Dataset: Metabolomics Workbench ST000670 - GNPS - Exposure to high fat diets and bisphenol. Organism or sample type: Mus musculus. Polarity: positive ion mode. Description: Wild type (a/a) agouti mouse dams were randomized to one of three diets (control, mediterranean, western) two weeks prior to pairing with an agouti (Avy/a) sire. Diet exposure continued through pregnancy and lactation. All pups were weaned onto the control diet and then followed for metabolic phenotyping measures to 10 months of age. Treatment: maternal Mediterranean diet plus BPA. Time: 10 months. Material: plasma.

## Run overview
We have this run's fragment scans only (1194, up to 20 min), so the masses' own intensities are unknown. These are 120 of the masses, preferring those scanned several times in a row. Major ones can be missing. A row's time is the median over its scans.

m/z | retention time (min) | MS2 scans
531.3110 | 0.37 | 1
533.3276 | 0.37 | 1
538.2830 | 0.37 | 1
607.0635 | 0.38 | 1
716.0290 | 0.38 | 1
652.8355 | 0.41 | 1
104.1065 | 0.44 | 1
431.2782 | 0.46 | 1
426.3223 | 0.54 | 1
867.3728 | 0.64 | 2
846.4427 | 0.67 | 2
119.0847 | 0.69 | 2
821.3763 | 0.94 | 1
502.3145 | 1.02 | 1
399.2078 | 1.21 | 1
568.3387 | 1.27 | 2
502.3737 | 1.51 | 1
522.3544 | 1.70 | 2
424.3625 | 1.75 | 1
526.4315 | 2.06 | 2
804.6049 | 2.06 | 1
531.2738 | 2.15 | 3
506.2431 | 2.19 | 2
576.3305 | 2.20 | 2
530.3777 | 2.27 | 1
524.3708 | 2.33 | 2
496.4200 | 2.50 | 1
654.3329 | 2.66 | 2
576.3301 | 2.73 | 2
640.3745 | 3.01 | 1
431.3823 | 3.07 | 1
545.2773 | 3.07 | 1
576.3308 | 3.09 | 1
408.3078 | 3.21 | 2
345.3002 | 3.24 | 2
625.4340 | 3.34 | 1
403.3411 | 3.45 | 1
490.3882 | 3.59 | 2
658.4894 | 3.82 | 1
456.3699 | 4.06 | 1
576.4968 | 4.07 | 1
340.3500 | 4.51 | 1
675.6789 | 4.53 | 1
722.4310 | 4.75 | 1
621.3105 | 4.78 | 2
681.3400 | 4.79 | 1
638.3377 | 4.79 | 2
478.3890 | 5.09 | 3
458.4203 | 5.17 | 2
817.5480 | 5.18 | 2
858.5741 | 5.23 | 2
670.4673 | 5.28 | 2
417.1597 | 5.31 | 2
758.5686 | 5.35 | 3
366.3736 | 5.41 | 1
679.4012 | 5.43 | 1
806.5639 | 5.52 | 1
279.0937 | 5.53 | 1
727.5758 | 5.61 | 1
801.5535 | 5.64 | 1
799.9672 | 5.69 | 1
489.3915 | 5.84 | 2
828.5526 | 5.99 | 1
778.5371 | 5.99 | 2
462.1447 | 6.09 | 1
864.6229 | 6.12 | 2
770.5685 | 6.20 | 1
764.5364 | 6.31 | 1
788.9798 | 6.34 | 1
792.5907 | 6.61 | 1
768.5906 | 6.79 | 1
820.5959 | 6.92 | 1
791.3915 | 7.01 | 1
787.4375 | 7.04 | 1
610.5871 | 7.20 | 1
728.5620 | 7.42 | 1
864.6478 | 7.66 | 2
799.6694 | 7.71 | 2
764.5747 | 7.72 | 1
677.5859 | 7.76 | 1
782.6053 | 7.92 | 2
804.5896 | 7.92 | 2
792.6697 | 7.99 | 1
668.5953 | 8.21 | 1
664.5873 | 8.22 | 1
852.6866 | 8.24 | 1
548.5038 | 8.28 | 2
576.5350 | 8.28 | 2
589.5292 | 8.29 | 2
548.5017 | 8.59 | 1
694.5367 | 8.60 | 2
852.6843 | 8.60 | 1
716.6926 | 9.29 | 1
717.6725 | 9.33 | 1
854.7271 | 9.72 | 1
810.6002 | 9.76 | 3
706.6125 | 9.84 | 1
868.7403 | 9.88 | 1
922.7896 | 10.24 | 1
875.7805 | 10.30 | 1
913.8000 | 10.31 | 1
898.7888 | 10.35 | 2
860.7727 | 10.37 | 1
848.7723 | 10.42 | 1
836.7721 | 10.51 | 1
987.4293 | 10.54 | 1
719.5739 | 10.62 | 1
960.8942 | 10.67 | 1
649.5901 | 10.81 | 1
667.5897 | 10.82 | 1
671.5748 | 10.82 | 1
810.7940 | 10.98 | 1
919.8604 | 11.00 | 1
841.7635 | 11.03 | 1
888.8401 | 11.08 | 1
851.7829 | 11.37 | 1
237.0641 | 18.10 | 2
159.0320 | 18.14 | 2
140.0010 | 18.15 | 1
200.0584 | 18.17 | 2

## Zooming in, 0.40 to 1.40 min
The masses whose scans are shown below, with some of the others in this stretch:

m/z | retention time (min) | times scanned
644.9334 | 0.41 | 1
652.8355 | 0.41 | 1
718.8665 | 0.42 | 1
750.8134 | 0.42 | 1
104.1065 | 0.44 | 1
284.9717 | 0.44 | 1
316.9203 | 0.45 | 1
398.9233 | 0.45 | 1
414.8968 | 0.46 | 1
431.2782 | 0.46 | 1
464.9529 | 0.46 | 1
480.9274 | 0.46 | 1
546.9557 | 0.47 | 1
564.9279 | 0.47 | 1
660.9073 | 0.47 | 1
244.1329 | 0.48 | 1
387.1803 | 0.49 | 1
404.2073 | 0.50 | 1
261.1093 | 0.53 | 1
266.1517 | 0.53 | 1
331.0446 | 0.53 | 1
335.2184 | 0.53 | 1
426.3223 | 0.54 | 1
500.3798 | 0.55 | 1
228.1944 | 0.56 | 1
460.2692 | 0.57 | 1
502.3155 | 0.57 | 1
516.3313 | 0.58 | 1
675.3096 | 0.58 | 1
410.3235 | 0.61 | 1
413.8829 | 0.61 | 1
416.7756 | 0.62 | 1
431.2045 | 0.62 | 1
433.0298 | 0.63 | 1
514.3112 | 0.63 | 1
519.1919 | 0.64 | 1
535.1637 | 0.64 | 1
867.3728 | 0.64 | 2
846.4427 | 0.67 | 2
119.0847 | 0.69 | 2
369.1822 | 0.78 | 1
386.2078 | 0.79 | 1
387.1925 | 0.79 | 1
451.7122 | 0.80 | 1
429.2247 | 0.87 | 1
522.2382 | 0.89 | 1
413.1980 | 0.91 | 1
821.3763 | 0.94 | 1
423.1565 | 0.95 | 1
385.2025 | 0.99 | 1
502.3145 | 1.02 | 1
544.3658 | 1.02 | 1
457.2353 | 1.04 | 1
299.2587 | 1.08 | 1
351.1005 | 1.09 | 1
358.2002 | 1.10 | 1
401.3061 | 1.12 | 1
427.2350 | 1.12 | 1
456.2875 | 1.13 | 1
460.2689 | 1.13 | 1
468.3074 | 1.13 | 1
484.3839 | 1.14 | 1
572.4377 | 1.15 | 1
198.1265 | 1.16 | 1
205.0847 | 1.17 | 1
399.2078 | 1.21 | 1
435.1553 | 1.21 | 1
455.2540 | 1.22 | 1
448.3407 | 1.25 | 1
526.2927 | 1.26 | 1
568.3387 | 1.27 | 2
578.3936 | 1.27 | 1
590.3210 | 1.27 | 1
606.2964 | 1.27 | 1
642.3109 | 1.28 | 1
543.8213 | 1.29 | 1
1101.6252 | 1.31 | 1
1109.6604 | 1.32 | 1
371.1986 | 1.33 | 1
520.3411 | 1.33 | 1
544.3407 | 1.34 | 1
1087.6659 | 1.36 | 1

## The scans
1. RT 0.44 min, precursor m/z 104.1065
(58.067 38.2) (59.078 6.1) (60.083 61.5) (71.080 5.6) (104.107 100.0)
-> Ion formula C5H14NO+; adduct and structure open. A better scan would help confirm this.

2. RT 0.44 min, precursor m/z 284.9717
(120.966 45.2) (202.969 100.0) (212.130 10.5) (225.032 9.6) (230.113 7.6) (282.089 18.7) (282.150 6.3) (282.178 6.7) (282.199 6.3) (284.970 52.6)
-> Probably not a sample metabolite as such: salt cluster ion, C6H9O6Na3K+.

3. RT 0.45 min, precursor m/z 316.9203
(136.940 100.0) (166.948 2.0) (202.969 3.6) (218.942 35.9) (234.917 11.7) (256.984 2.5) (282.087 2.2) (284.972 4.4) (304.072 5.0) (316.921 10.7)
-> Probably not a sample metabolite as such: salt cluster ion, C4H9O8PNaK2+.

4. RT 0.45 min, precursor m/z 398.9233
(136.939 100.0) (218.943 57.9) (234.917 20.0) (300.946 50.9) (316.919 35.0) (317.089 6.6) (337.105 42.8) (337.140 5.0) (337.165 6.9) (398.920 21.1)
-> Likely inorganic or metal-containing ion.

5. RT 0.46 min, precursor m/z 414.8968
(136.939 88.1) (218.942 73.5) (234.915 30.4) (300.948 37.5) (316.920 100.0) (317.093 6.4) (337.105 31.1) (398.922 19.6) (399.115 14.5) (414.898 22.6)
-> Likely inorganic or metal-containing ion.

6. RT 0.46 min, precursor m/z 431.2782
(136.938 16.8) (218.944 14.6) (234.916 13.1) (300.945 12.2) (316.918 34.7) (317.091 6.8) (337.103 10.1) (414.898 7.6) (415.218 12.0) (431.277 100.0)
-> Ion formula probably C24H40NaO5+. A better scan would help confirm this. Some main peaks are unassigned, so the spectrum may be mixed.

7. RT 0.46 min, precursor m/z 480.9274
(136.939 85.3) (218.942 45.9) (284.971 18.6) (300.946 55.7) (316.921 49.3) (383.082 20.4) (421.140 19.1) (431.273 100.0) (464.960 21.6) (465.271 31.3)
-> Likely inorganic or metal-containing ion. A better scan would help confirm this.

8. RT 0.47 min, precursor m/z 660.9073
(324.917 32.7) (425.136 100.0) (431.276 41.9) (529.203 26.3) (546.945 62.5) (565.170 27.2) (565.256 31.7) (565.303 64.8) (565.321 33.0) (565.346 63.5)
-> Likely inorganic or metal-containing ion. A better scan would help confirm this.

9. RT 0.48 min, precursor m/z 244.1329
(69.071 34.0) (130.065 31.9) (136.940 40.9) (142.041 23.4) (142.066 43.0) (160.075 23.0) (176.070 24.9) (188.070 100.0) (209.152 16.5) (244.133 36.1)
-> C15H18NO2+; most likely C15H17NO2 as [M+H]+. No structure assigned.
Peaks:
69.071 C5H9+
130.065 C9H8N+
142.041 C10H6O+•
142.066 C10H8N+
160.075 C10H10NO+
176.070 C10H10NO2+
188.070 C11H10NO2+
244.133 precursor

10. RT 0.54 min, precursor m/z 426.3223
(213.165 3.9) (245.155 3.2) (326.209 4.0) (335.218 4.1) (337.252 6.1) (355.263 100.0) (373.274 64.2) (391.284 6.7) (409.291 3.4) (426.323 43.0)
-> Level 2: cholic acid | C24H40O5 | [M+NH4]+ | C1C(O)CCC2(C)C1CC(O)C1C2CC(O)C2(C)C(C(C)CCC(=O)O)CCC12. Compound class: Lipids and lipid-like molecules > Steroids and steroid derivatives.
Peaks:
213.165 C16H21+
337.252 C24H33O+
355.263 C24H35O2+
373.274 C24H37O3+
391.284 C24H39O4+
426.323 precursor

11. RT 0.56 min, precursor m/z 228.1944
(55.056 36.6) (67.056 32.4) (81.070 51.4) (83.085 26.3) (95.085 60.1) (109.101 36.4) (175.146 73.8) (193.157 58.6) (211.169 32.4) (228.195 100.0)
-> Ion formula C13H26NO2+; adduct and structure open. A better scan would help confirm this.

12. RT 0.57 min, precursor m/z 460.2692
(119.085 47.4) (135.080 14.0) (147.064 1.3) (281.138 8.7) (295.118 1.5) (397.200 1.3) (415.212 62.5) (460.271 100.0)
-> Ion formula probably C26H38NO6+.
Peaks:
119.085 C9H11+
135.080 C9H11O+
281.138 C15H21O5+
415.212 C24H31O6+
460.271 precursor

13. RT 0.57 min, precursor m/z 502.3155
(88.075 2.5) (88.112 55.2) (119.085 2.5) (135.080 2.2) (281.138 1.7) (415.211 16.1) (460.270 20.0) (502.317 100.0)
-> Small ions: 88.112 C5H14N+. Candidate ion formulas, none certain: C29H44NO6+, score 0.31. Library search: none.

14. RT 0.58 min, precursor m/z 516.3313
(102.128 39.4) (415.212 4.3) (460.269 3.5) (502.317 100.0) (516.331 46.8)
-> Candidate ion formulas, none certain: C30H46NO6+, score 0.52. Under C30H46NO6+: fragments: 502.317 C29H44NO6+, 415.212 C24H31O6+, 102.128 C6H16N+. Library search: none.

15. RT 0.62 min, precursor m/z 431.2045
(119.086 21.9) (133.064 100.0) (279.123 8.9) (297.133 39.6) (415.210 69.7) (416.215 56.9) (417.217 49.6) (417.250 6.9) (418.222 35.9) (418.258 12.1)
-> Ion formula probably C24H31O7+. A better scan would help confirm this.

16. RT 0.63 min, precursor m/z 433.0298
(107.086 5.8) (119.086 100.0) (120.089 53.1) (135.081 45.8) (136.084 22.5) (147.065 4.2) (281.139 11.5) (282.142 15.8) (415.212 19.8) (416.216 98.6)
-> Small ions: 135.081 C9H11O+, 119.086 C9H11+, 107.086 C8H11+. No confident formula. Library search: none.

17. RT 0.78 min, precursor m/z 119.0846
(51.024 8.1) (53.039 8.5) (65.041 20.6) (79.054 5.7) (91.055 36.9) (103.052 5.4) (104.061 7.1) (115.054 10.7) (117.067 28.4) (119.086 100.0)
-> Small ions: 91.055 C7H7+, 79.054 C6H7+, 53.039 C4H5+. No confident formula. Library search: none.

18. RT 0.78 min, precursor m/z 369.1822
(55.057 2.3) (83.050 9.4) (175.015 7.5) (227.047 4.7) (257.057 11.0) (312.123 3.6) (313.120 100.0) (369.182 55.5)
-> Ion formula probably C21H25N2O4+.
Peaks:
83.050 C5H7O+
257.057 C13H9N2O4+
313.120 C17H17N2O4+
369.182 precursor

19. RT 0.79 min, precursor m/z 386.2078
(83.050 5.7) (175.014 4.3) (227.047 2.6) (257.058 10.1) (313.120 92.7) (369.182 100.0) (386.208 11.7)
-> Ion formula probably C19H33NO5P+.
Peaks:
83.050 C5H7O+
175.014 C6H8O4P+
257.058 C11H14O5P+
313.120 C15H22O5P+
369.182 C19H30O5P+
386.208 precursor

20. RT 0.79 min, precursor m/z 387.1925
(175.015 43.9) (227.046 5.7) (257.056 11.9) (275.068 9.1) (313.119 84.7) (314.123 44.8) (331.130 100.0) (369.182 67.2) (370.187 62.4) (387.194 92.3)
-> Ion formula probably C19H32O6P+.
Structure candidates for C19H31O6P [M+H]+, most likely first:
CC(C)(C)c1ccc(OP2(=O)OCC(CO)(CO)CO2)c(C(C)(C)C)c1 (in silico): 0.14
not listed: 0.86
Peaks:
175.015 C6H8O4P+
227.046 C10H12O4P+
257.056 C11H14O5P+
275.068 C11H16O6P+
313.119 C15H22O5P+
331.130 C15H24O6P+
369.182 C19H30O5P+
387.194 precursor

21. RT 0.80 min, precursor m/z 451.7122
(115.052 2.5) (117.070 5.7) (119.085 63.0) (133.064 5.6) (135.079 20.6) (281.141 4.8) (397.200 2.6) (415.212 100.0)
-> Small ions: 119.085 C9H11+, 117.070 C9H9+. No confident formula. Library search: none.

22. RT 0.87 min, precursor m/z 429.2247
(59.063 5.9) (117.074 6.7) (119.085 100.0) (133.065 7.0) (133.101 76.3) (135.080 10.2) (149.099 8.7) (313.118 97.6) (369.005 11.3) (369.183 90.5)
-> Small ions: 133.101 C10H13+, 119.085 C9H11+. No confident formula. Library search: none.

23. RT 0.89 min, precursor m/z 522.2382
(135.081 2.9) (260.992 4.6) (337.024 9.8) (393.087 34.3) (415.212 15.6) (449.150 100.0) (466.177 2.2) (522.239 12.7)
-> Candidate ion formulas, none certain: C23H40NO10S+, score 0.33. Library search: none.

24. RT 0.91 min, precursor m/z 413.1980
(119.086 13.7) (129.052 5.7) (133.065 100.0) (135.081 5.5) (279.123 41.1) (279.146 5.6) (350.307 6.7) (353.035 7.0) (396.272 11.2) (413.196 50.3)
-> C24H29O6+; most likely C24H28O6 as [M+H]+. No structure assigned. A better scan would help confirm this.
Peaks:
119.086 C9H11+
133.065 C9H9O+
135.081 C9H11O+
279.123 C15H19O5+
413.196 precursor

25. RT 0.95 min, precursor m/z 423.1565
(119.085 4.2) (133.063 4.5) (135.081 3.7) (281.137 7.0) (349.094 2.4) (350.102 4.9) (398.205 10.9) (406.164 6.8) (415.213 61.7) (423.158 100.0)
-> Ion formula probably C23H28KO5+. This ion alone may not settle the call.

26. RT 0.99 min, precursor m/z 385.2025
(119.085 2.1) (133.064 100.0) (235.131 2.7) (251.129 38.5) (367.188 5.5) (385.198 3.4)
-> C23H29O5+; most likely C23H28O5 as [M+H]+. No structure assigned.
Peaks:
133.064 C9H9O+
251.129 C14H19O4+
367.188 C23H27O4+
385.198 precursor

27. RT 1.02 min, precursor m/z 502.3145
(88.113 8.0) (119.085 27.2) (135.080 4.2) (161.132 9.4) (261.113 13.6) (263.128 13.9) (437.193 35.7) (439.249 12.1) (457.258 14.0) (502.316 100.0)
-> Small ions: 161.132 C12H17+, 119.085 C9H11+, 88.113 C5H14N+. No confident formula. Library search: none.

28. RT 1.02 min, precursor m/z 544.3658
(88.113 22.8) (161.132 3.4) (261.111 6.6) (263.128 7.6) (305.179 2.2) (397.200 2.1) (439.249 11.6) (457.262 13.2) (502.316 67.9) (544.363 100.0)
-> Precursor loses C3H6 to 502.316. Small ions: 88.113 C5H14N+. No confident formula. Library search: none.

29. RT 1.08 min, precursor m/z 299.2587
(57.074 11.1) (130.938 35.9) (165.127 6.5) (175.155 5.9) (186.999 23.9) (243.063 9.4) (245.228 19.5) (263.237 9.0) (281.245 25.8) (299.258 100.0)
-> Ion formula C18H35O3+; adduct and structure open. A better scan would help confirm this.

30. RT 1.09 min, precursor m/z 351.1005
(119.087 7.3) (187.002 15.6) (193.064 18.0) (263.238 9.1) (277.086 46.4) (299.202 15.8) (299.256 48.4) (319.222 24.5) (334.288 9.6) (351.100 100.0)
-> Ion formula probably C19H20KO4+. This ion alone may not settle the call.

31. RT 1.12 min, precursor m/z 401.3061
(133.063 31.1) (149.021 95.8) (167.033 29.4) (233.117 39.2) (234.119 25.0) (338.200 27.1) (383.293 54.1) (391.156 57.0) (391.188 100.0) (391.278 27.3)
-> Precursor loses H2O to 383.293. No confident formula. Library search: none.

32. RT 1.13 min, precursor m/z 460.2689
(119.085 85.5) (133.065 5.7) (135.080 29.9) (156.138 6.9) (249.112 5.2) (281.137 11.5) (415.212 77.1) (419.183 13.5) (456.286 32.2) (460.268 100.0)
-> Ion formula probably C26H38NO6+.
Peaks:
119.085 C9H11+
133.065 C9H9O+
135.080 C9H11O+
156.138 C9H18NO+
249.112 C14H17O4+
281.137 C15H21O5+
415.212 C24H31O6+
460.268 precursor

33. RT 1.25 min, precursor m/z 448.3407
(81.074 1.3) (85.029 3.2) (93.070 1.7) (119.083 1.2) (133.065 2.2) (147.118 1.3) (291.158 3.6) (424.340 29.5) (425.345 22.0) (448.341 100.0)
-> Small ions: 93.070 C7H9+, 85.029 C4H5O2+. No confident formula. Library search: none.

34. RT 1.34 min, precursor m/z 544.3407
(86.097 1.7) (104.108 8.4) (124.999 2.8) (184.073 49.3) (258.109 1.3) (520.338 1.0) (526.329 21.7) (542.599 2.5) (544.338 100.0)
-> Level 3: LPC 20:4 | C28H50NO7P | [M+H]+. The chain is known only by its carbons and double bonds.
Peaks:
104.108 C5H14NO+
124.999 C2H6O4P+
184.073 C5H15NO4P+
526.329 C28H49NO6P+
544.338 precursor

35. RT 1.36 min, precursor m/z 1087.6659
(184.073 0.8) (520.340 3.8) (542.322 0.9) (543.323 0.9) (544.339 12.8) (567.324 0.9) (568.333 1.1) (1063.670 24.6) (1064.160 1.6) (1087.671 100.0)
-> Appears at about the same time as scan 34, and together they fit one molecule, C28H50NO7P, as [M+H]+ there and [2M+H]+ here. The ion is then C56H101N2O14P2+.

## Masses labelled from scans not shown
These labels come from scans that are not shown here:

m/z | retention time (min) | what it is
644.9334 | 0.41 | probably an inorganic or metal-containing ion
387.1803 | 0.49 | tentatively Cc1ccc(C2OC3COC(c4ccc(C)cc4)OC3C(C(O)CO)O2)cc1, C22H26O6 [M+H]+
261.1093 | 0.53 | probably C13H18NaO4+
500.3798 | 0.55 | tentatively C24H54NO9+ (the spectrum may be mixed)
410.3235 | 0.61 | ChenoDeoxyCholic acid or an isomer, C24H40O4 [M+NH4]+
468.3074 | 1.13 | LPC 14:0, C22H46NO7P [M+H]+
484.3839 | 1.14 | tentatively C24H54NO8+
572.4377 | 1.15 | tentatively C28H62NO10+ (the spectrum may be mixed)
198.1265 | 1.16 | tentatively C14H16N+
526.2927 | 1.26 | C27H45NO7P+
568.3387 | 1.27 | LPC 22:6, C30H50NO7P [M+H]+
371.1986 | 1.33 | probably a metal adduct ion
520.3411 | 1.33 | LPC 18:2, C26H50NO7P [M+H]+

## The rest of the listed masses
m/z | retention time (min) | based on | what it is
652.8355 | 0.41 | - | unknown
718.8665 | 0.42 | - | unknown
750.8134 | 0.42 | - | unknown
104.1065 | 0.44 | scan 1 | probably C5H14NO+
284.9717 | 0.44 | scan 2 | probably a salt cluster ion
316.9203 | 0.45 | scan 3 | probably a salt cluster ion
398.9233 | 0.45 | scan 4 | probably an inorganic or metal-containing ion
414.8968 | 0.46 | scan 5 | probably an inorganic or metal-containing ion
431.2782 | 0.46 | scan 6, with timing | probably [M+Na]+ of the molecule that gives 426.3223 (putatively cholic acid)
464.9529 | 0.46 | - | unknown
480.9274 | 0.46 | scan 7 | probably an inorganic or metal-containing ion
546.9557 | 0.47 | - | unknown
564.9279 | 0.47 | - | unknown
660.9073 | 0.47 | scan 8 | probably an inorganic or metal-containing ion
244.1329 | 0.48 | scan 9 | probably C15H17NO2 [M+H]+
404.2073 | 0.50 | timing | probably [M+NH4]+ of the molecule that gives 387.1803 (C22H26O6)
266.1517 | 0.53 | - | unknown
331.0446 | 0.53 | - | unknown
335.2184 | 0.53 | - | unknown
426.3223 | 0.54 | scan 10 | putatively cholic acid, C24H40O5 [M+NH4]+
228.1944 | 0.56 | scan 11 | probably C13H26NO2+
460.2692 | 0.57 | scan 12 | tentatively C26H38NO6+
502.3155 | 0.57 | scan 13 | unknown
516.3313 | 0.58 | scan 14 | unknown
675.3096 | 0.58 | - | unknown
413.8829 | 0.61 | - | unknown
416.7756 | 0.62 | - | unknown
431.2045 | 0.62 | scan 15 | tentatively C24H31O7+
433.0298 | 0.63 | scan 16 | unknown
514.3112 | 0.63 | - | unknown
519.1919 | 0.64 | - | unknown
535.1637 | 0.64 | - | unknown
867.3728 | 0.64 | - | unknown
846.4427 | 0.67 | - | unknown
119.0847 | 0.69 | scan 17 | unknown
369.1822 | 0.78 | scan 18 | tentatively C21H25N2O4+
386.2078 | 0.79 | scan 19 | tentatively C19H33NO5P+
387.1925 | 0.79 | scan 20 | tentatively C19H32O6P+
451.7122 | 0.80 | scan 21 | unknown
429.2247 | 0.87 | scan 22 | unknown
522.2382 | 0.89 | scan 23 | unknown
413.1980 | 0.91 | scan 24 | probably C24H28O6 [M+H]+
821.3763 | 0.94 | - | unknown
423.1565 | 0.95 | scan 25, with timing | probably [M+K]+ of the molecule that gives 385.2025 (C23H28O5)
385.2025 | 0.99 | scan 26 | probably C23H28O5 [M+H]+
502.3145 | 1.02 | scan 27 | unknown
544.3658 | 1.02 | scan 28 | unknown
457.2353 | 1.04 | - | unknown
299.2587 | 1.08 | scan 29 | probably C18H35O3+
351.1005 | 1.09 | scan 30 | tentatively C19H20KO4+
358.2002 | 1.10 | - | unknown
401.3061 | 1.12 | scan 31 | unknown
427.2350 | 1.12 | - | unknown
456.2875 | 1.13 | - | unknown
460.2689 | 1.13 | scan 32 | tentatively C26H38NO6+
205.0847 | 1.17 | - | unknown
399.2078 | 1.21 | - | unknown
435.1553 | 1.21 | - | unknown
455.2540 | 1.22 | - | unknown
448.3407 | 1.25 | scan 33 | unknown
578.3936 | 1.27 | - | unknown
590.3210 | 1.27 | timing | probably [M+Na]+ of the molecule that gives 568.3387 (LPC 22:6)
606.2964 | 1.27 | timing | probably [M+K]+ of the molecule that gives 568.3387 (LPC 22:6)
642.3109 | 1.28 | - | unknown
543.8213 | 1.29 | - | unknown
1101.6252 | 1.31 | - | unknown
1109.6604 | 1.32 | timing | probably [2M+Na]+ of the molecule that gives 544.3407 (LPC 20:4)
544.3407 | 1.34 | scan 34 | LPC 20:4, C28H50NO7P [M+H]+
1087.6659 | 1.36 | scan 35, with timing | probably [2M+H]+ of the molecule that gives 544.3407 (LPC 20:4)

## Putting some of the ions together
- At 0.49 min, 2 masses probably come from one molecule, tentatively Cc1ccc(C2OC3COC(c4ccc(C)cc4)OC3C(C(O)CO)O2)cc1 (C22H26O6): 387.1803 [M+H]+ and 404.2073 [M+NH4]+.
- At 0.54 min, 2 masses probably come from one molecule, putatively cholic acid (C24H40O5): 426.3223 [M+NH4]+ and 431.2782 [M+Na]+.
- At 0.99 min, 2 masses probably come from one molecule, C23H28O5: 385.2025 [M+H]+ and 423.1565 [M+K]+.
- At 1.27 min, 3 masses probably come from one molecule, LPC 22:6 (C30H50NO7P): 568.3387 [M+H]+, 590.3210 [M+Na]+ and 606.2964 [M+K]+.
- At 1.34 min, 3 masses probably come from one molecule, LPC 20:4 (C28H50NO7P): 544.3407 [M+H]+, 1087.6659 [2M+H]+ and 1109.6604 [2M+Na]+.